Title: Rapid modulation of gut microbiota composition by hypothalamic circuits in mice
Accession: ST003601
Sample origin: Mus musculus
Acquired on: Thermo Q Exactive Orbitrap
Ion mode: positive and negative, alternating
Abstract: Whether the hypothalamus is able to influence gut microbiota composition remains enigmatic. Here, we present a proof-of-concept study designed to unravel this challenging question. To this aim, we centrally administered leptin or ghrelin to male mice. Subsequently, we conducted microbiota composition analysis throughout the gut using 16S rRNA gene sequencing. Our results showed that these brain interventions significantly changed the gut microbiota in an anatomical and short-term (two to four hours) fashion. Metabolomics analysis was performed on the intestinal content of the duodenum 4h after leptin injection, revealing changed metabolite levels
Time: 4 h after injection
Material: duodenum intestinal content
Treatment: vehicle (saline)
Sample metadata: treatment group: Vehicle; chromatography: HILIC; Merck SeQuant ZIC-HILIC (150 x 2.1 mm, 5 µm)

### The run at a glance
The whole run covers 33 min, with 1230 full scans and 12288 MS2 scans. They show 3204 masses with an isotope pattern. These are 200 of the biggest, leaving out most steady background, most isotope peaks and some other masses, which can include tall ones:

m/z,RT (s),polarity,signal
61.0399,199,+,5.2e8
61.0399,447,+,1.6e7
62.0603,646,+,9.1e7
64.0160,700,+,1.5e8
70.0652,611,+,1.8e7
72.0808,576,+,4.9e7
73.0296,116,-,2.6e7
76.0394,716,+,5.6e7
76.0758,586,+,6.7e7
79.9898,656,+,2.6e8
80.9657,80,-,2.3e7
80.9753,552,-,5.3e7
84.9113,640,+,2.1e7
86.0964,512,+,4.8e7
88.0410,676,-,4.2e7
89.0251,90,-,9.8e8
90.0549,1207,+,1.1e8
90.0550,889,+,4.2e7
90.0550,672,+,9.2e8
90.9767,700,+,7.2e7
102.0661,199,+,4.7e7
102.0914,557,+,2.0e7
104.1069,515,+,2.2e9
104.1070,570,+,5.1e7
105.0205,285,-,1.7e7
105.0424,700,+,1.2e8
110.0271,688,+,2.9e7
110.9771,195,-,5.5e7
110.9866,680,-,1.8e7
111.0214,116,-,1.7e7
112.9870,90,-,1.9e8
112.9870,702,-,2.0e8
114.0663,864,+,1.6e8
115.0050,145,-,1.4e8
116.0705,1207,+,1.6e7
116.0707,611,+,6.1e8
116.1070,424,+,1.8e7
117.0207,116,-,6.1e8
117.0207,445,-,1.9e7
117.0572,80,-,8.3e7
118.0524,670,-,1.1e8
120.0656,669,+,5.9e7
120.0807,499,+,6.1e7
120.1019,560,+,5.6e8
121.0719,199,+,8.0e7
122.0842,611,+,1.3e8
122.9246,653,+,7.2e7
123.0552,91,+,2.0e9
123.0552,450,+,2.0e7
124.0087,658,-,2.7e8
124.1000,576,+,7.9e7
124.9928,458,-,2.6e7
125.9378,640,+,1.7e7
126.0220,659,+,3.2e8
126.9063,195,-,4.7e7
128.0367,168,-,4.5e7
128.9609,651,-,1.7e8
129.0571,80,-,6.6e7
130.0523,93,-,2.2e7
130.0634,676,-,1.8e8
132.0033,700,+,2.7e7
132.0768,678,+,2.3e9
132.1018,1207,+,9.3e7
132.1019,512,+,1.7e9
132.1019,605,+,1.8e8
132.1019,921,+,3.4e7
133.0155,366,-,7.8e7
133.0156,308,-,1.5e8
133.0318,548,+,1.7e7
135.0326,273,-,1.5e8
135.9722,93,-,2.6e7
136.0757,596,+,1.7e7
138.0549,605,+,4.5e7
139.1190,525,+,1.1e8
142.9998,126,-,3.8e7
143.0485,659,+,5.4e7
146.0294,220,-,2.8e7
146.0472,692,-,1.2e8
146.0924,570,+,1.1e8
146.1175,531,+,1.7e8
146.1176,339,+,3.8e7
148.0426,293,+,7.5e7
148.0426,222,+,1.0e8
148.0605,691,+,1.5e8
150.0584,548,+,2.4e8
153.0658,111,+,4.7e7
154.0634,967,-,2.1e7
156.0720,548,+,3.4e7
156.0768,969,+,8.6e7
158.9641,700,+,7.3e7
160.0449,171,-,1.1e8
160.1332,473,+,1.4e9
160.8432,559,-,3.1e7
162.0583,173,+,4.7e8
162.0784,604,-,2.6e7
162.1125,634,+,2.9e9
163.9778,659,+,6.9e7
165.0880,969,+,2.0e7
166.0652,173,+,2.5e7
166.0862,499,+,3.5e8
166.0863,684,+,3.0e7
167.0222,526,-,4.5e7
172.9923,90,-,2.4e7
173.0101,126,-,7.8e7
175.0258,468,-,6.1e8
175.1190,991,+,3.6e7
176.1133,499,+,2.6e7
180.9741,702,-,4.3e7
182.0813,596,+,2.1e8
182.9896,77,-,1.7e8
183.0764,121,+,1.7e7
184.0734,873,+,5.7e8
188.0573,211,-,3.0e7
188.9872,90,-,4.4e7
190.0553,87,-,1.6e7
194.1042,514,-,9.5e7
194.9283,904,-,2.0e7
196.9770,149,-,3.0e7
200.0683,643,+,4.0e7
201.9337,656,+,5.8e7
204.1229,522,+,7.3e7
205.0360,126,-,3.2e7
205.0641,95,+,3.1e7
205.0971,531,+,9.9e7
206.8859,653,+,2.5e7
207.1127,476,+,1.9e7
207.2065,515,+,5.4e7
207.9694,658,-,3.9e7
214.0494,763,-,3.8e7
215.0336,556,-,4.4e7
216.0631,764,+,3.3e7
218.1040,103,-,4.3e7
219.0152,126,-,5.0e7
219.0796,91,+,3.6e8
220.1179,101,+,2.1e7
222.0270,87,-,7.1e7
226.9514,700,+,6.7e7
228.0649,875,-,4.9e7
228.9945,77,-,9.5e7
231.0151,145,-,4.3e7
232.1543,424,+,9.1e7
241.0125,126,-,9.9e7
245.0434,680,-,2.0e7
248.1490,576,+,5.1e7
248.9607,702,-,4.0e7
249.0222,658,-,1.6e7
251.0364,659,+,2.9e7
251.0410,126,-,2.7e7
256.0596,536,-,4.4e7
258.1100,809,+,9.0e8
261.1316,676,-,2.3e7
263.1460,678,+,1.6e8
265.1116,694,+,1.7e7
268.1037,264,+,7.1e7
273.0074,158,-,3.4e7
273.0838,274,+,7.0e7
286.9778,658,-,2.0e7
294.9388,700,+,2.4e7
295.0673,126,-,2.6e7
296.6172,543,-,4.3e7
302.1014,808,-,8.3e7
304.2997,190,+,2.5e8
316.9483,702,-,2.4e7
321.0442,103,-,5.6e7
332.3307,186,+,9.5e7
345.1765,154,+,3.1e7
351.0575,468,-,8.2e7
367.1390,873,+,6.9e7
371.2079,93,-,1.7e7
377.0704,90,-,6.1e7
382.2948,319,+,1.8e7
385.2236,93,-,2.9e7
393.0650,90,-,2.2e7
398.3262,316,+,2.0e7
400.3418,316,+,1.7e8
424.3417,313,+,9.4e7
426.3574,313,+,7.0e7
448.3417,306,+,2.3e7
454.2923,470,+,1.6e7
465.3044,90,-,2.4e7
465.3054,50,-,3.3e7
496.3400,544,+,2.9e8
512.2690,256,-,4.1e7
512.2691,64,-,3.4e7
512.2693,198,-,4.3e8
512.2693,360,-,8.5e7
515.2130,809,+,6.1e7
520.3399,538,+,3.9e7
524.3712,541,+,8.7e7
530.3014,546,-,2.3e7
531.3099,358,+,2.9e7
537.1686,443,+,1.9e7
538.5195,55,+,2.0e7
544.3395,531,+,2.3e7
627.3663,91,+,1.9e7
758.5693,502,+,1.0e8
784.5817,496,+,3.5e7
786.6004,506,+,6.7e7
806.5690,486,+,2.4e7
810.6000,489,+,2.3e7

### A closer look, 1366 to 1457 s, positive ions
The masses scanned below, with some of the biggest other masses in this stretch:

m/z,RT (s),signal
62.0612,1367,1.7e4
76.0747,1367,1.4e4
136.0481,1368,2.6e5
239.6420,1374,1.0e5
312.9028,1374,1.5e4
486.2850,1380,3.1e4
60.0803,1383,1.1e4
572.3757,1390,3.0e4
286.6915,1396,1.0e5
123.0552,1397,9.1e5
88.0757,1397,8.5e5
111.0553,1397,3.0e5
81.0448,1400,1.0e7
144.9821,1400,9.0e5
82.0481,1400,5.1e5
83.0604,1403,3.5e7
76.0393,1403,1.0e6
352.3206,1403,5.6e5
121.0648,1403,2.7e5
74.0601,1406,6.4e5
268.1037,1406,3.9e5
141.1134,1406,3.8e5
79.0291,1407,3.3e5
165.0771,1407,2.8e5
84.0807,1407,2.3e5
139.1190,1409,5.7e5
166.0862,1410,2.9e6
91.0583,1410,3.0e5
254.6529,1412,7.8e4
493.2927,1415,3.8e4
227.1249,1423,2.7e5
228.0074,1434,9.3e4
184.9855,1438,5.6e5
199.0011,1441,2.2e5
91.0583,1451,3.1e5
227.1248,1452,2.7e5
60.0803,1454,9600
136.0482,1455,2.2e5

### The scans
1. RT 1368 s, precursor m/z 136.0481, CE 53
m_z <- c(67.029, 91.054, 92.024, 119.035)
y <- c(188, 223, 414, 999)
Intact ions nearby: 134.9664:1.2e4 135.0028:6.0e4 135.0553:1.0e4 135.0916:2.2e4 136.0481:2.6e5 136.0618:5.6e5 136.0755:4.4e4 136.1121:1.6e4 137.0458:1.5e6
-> Ion formula C4H7N3NaO+; adduct and structure open. Another ion of the same compound would help confirm this. The spectrum may be mixed.

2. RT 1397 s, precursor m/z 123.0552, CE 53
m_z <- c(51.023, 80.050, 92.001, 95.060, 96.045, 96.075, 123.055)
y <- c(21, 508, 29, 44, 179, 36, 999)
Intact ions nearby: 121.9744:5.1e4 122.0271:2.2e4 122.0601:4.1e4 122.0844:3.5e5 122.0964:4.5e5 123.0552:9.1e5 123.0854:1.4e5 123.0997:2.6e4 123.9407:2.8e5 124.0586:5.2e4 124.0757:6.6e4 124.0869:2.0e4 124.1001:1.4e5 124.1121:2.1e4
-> [M+H]+ of C6H6N2O, probably Nicotinamide, NC(=O)c1cccnc1. Likely class: Pyridines and derivatives.
Peak formulas, by exact mass:
  51.023: C4H3+
  80.050: C5H6N+
  95.060: C5H7N2+
  96.045: C5H6NO+
  123.055: precursor
Structure candidates for C6H6N2O [M+H]+, most likely first:
  Nicotinamide, NC(=O)c1cccnc1 (0.89)
  Isonicotinamide, NC(=O)c1ccncc1 (0.04)
  none of these (0.07)

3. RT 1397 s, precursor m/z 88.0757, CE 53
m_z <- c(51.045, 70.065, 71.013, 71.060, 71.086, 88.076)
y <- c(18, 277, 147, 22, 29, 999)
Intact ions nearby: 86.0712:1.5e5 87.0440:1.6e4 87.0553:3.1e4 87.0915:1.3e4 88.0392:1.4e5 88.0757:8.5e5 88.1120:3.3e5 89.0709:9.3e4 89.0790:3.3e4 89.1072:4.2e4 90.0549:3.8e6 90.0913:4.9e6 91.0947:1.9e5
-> C4H10NO+; most likely C4H9NO as [M+H]+. No structure assigned. This scan alone may not settle the call.
Peak formulas, by exact mass:
  70.065: C4H8N+
  88.076: precursor
Structure candidates for C4H9NO [M+H]+, most likely first:
  2-(1-Aziridinyl)ethanol, OCCN1CC1 (0.24)
  (1-methylaziridin-2-yl)methanol, CN1CC1CO (0.03)
  1-(methylamino)prop-2-en-1-ol, C=CC(O)NC (0.03)
  none of these (0.70)

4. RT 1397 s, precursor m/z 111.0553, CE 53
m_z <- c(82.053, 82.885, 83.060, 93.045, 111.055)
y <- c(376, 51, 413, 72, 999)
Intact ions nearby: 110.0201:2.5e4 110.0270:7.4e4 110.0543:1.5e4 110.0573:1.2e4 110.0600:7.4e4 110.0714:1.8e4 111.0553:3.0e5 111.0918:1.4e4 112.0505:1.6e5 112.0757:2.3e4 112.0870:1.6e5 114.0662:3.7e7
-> [M+H]+ of C5H6N2O; a weak lead is Imidazole-4-acetaldehyde, O=CCc1c[nH]cn1 or something close to it. Likely class: Azoles.
Peak formulas, by exact mass:
  83.060: C4H7N2+
  93.045: C5H5N2+
  111.055: precursor
Structure candidates for C5H6N2O [M+H]+, most likely first:
  Imidazole-4-acetaldehyde, O=CCc1c[nH]cn1 (0.46)
  none of these (0.54)

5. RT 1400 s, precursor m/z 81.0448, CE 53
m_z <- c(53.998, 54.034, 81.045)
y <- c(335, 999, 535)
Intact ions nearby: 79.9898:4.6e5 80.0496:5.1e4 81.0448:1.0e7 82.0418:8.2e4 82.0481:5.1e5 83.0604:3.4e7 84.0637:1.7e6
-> C4H5N2+; most likely C4H4N2 as [M+H]+. No structure assigned.
Peak formulas, by exact mass:
  54.034: C3H4N+
  81.045: precursor
Structure candidates for C4H4N2 [M+H]+, most likely first:
  Pyrimidine, c1cncnc1 (0.29)
  Pyridazine, c1ccnnc1 (0.07)
  Pyrazine, c1cnccn1 (0.07)
  none of these (0.57)

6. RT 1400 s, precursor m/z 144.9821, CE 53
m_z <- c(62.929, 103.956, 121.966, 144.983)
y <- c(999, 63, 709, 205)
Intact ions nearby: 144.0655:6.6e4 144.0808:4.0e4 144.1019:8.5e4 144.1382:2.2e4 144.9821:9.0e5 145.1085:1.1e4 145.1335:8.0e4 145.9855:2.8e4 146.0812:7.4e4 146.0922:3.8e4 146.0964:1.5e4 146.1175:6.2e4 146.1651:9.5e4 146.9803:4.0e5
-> Likely inorganic or metal-containing ion.

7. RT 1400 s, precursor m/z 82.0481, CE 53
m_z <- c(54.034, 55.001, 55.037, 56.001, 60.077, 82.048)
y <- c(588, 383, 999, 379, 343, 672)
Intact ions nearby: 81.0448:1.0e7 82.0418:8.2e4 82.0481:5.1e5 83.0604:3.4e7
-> Ion formula C4H5N2+; adduct and structure open. What was isolated is the M+1 isotope of that ion.

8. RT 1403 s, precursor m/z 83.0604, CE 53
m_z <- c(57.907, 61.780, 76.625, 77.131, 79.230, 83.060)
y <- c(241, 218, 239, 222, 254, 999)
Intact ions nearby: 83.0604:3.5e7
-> Ion formula C4H7N2+; adduct and structure open. This scan alone may not settle the call.

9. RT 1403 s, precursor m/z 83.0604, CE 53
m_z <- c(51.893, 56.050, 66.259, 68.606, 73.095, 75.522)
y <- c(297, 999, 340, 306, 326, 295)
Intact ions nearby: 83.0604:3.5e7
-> Ion formula C4H7N2+; adduct and structure open. This scan alone may not settle the call. Some main peaks are unassigned, so the spectrum may be mixed.

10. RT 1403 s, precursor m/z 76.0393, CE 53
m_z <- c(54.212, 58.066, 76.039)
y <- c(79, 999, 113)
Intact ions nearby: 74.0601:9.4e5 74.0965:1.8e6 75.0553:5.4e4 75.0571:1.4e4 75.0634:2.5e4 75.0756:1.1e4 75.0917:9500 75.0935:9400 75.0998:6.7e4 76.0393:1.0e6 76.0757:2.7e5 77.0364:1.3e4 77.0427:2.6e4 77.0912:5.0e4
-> Ion formula C2H6NO2+; adduct and structure open. This scan alone may not settle the call. Some main peaks are unassigned, so the spectrum may be mixed.

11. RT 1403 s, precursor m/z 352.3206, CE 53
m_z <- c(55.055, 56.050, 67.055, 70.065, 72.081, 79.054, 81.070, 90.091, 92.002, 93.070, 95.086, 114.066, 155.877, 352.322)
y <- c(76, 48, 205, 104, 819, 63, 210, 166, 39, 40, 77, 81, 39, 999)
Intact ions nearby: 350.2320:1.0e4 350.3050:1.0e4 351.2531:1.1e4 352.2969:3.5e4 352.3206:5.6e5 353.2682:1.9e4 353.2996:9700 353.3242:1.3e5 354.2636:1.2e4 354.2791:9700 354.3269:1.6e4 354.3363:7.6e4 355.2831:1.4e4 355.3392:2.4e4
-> [M+H]+ of C22H41NO2; a weak lead is 2-(dimethylamino)ethyl (9Z,12Z)-octadeca-9,12-dienoate, CCCCCC=CCC=CCCCCCCCC(=O)OCCN(C)C or something close to it. Likely class: Fatty Acyls.
Peak formulas, by exact mass:
  55.055: C4H7+
  56.050: C3H6N+
  67.055: C5H7+
  70.065: C4H8N+
  72.081: C4H10N+
  79.054: C6H7+
  81.070: C6H9+
  90.091: C4H12NO+
  93.070: C7H9+
  95.086: C7H11+
  352.322: precursor

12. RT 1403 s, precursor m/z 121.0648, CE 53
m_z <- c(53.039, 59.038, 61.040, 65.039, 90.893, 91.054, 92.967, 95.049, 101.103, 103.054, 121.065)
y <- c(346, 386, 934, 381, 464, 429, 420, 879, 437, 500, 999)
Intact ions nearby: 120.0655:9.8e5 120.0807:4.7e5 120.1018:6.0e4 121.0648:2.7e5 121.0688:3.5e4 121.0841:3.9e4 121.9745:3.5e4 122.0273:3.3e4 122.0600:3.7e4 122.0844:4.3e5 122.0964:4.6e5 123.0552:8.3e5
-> Ion formula C8H9O+; adduct and structure open.

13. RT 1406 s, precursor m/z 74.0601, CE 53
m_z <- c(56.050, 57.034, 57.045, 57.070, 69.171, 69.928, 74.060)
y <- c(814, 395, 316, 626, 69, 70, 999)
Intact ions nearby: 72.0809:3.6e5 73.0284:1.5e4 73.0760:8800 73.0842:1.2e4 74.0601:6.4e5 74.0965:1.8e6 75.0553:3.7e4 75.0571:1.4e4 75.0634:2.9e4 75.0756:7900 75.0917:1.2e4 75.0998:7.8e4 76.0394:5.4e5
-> C3H8NO+; most likely C3H7NO as [M+H]+. No structure assigned. This scan alone may not settle the call. The spectrum may be mixed.
Peak formulas, by exact mass:
  56.050: C3H6N+
  57.034: C3H5O+
  74.060: precursor
Structure candidates for C3H7NO [M+H]+, most likely first:
  Aminoacetone, CC(=O)CN (0.46)
  none of these (0.54)

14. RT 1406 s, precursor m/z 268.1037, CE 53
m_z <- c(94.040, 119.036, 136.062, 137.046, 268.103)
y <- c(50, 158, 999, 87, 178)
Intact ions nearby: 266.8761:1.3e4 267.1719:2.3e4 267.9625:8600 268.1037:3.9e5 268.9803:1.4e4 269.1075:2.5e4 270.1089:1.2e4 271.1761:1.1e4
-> [M+H]+ of C10H13N5O4, probably Adenosine, Nc1ncnc2c1ncn2C1OC(CO)C(O)C1O. Likely class: Purine nucleosides.
Peak formulas, by exact mass:
  94.040: C4H4N3+
  119.036: C5H3N4+
  136.062: C5H6N5+ protonated adenine
  137.046: C5H5N4O+
  268.103: precursor
Structure candidates for C10H13N5O4 [M+H]+, most likely first:
  Adenosine, Nc1ncnc2c1ncn2C1OC(CO)C(O)C1O (0.84)
  none of these (0.16)

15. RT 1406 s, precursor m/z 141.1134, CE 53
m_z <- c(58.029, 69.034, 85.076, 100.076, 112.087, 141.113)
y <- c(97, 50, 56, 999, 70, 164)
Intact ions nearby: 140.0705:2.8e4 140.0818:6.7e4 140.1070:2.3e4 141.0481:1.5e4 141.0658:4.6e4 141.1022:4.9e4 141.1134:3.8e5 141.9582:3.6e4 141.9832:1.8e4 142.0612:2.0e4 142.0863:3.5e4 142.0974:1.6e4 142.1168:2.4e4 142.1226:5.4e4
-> Ion formula C6H13N4+; adduct and structure open.

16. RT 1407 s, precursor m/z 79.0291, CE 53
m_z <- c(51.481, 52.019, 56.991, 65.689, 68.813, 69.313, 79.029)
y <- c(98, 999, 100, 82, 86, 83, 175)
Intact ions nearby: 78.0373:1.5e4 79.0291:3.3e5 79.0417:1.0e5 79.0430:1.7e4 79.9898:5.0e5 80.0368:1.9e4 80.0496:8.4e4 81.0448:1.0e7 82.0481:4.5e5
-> C4H3N2+; most likely C4H2N2 as [M+H]+. No structure assigned. This scan alone may not settle the call.
Peak formulas, by exact mass:
  52.019: C3H2N+
  79.029: precursor
Structure candidates for C4H2N2 [M+H]+, most likely first:
  fumaronitrile, N#CC=CC#N (0.33)
  none of these (0.67)

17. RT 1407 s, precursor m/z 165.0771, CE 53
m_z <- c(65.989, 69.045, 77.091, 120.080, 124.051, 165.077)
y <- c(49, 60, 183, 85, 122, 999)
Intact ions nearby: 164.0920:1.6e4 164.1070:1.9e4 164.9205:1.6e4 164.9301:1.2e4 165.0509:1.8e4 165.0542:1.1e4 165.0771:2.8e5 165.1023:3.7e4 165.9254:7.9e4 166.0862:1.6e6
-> Ion formula C7H9N4O+; adduct and structure open. This scan alone may not settle the call.

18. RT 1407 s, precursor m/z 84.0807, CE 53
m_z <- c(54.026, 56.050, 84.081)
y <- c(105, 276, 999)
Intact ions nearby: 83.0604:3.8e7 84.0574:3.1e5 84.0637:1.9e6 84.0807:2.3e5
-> C5H10N+; most likely C5H9N as [M+H]+. No structure assigned. This scan alone may not settle the call. The spectrum may be mixed.
Peak formulas, by exact mass:
  56.050: C3H6N+
  84.081: precursor
Structure candidates for C5H9N [M+H]+, most likely first:
  1,2,3,6-Tetrahydropyridine, C1=CCNCC1 (0.24)
  1-ethylcycloprop-2-en-1-amine, CCC1(N)C=C1 (0.05)
  none of these (0.71)

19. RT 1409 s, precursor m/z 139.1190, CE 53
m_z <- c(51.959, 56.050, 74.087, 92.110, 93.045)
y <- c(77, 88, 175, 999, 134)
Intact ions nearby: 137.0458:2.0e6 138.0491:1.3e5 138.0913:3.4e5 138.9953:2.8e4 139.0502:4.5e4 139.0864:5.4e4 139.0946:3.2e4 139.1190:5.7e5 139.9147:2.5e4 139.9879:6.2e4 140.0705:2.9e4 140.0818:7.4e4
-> No confident match or formula.

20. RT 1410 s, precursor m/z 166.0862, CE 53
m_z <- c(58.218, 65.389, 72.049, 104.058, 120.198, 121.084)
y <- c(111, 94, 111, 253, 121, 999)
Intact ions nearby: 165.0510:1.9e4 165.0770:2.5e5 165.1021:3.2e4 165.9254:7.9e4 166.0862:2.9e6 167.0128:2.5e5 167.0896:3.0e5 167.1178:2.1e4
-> Best ion formula, uncertain: C9H12NO2+. Some main peaks are unassigned, so the spectrum may be mixed.

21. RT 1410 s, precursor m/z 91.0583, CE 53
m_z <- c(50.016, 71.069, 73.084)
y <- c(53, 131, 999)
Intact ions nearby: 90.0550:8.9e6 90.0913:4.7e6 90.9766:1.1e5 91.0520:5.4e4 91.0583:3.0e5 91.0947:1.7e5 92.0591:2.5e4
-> Ion formula C3H8NO2+; adduct and structure open. What was isolated is the M+1 isotope of that ion. The spectrum may be mixed.

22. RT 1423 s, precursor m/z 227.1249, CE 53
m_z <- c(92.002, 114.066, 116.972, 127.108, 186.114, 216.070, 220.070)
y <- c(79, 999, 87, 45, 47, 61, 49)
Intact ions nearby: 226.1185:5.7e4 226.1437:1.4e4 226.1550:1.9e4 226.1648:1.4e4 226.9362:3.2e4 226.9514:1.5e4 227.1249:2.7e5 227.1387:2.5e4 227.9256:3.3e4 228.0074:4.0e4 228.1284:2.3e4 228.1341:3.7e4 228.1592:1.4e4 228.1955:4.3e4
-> Tentatively Creatinine, CN1CC(=O)NC1=N (C4H7N3O, [2M+H]+). Another ion of the same compound would help confirm this.
Peak formulas, by exact mass:
  114.066: C4H8N3O+

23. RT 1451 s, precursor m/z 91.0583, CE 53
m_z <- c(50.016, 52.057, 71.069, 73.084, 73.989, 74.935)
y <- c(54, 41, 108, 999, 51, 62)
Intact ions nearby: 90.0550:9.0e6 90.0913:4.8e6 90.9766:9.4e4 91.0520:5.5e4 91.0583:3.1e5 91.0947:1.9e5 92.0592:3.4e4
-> Ion formula C3H8NO2+; adduct and structure open. What was isolated is the M+1 isotope of that ion. The spectrum may be mixed.

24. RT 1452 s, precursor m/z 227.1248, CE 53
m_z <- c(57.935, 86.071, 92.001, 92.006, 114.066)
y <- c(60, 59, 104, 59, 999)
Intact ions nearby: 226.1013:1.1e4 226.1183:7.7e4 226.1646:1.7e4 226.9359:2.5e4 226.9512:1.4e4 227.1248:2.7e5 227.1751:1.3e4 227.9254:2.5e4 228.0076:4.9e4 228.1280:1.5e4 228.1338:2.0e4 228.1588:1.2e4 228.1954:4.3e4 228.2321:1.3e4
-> Ion formula C8H15N6O2+; adduct and structure open. This scan alone may not settle the call.
Peak formulas, by exact mass:
  86.071: C3H8N3+
  92.001: C4N2O+•
  114.066: C4H8N3O+

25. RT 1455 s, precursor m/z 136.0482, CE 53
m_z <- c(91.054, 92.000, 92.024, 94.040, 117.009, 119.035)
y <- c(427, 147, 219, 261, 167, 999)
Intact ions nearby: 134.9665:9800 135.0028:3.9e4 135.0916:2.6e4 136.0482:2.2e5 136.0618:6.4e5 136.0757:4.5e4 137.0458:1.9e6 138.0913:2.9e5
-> Ion formula C4H7N3NaO+; adduct and structure open. Another ion of the same compound would help confirm this. The spectrum may be mixed.

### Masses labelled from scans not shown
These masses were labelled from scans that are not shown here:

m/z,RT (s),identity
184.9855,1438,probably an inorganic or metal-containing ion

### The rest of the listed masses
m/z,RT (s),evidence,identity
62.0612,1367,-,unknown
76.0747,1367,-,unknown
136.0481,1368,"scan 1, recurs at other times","probably C4H7N3NaO+ (the spectrum may be mixed) (perhaps background, or a peak's tail)"
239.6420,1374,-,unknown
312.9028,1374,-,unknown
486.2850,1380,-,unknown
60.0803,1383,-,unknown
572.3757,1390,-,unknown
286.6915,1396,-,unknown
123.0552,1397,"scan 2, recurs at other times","likely Nicotinamide, C6H6N2O [M+H]+ (perhaps background, or a peak's tail)"
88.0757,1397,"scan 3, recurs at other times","probably C4H9NO [M+H]+ (perhaps background, or a peak's tail)"
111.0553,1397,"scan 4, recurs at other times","tentatively Imidazole-4-acetaldehyde or an isomer, C5H6N2O [M+H]+ (perhaps background, or a peak's tail)"
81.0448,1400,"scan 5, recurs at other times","probably C4H4N2 [M+H]+ (perhaps background, or a peak's tail)"
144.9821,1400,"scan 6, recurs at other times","probably an inorganic or metal-containing ion (perhaps background, or a peak's tail)"
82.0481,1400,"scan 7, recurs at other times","perhaps an isotope peak of C4H5N2+ (perhaps background, or a peak's tail)"
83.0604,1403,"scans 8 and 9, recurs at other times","probably C4H7N2+ (perhaps background, or a peak's tail)"
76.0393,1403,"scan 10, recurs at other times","probably C2H6NO2+ (the spectrum may be mixed) (perhaps background, or a peak's tail)"
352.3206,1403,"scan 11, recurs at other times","tentatively 2-(dimethylamino)ethyl (9Z,12Z)-octadeca-9,12-dienoate or an isomer, C22H41NO2 [M+H]+ (perhaps background, or a peak's tail)"
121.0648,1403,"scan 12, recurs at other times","probably C8H9O+ (perhaps background, or a peak's tail)"
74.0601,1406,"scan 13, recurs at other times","probably C3H7NO [M+H]+ (the spectrum may be mixed) (perhaps background, or a peak's tail)"
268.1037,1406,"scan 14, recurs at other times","likely Adenosine, C10H13N5O4 [M+H]+ (perhaps background, or a peak's tail)"
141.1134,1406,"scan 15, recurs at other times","probably C6H13N4+ (perhaps background, or a peak's tail)"
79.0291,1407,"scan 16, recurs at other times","probably C4H2N2 [M+H]+ (perhaps background, or a peak's tail)"
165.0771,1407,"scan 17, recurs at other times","probably C7H9N4O+ (perhaps background, or a peak's tail)"
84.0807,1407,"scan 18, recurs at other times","probably C5H9N [M+H]+ (the spectrum may be mixed) (perhaps background, or a peak's tail)"
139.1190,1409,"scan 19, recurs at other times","unknown (perhaps background, or a peak's tail)"
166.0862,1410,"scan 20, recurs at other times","tentatively C9H12NO2+ (the spectrum may be mixed) (perhaps background, or a peak's tail)"
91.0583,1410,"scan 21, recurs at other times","perhaps an isotope peak of C3H8NO2+ (perhaps background, or a peak's tail)"
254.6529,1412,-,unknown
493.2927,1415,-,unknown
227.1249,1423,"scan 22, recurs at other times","tentatively Creatinine, C4H7N3O [2M+H]+ (perhaps background, or a peak's tail)"
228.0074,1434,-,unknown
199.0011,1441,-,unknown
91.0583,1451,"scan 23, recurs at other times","perhaps an isotope peak of C3H8NO2+ (perhaps background, or a peak's tail)"
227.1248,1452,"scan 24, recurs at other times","probably C8H15N6O2+ (perhaps background, or a peak's tail)"
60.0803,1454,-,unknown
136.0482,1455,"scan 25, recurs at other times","probably C4H7N3NaO+ (the spectrum may be mixed) (perhaps background, or a peak's tail)"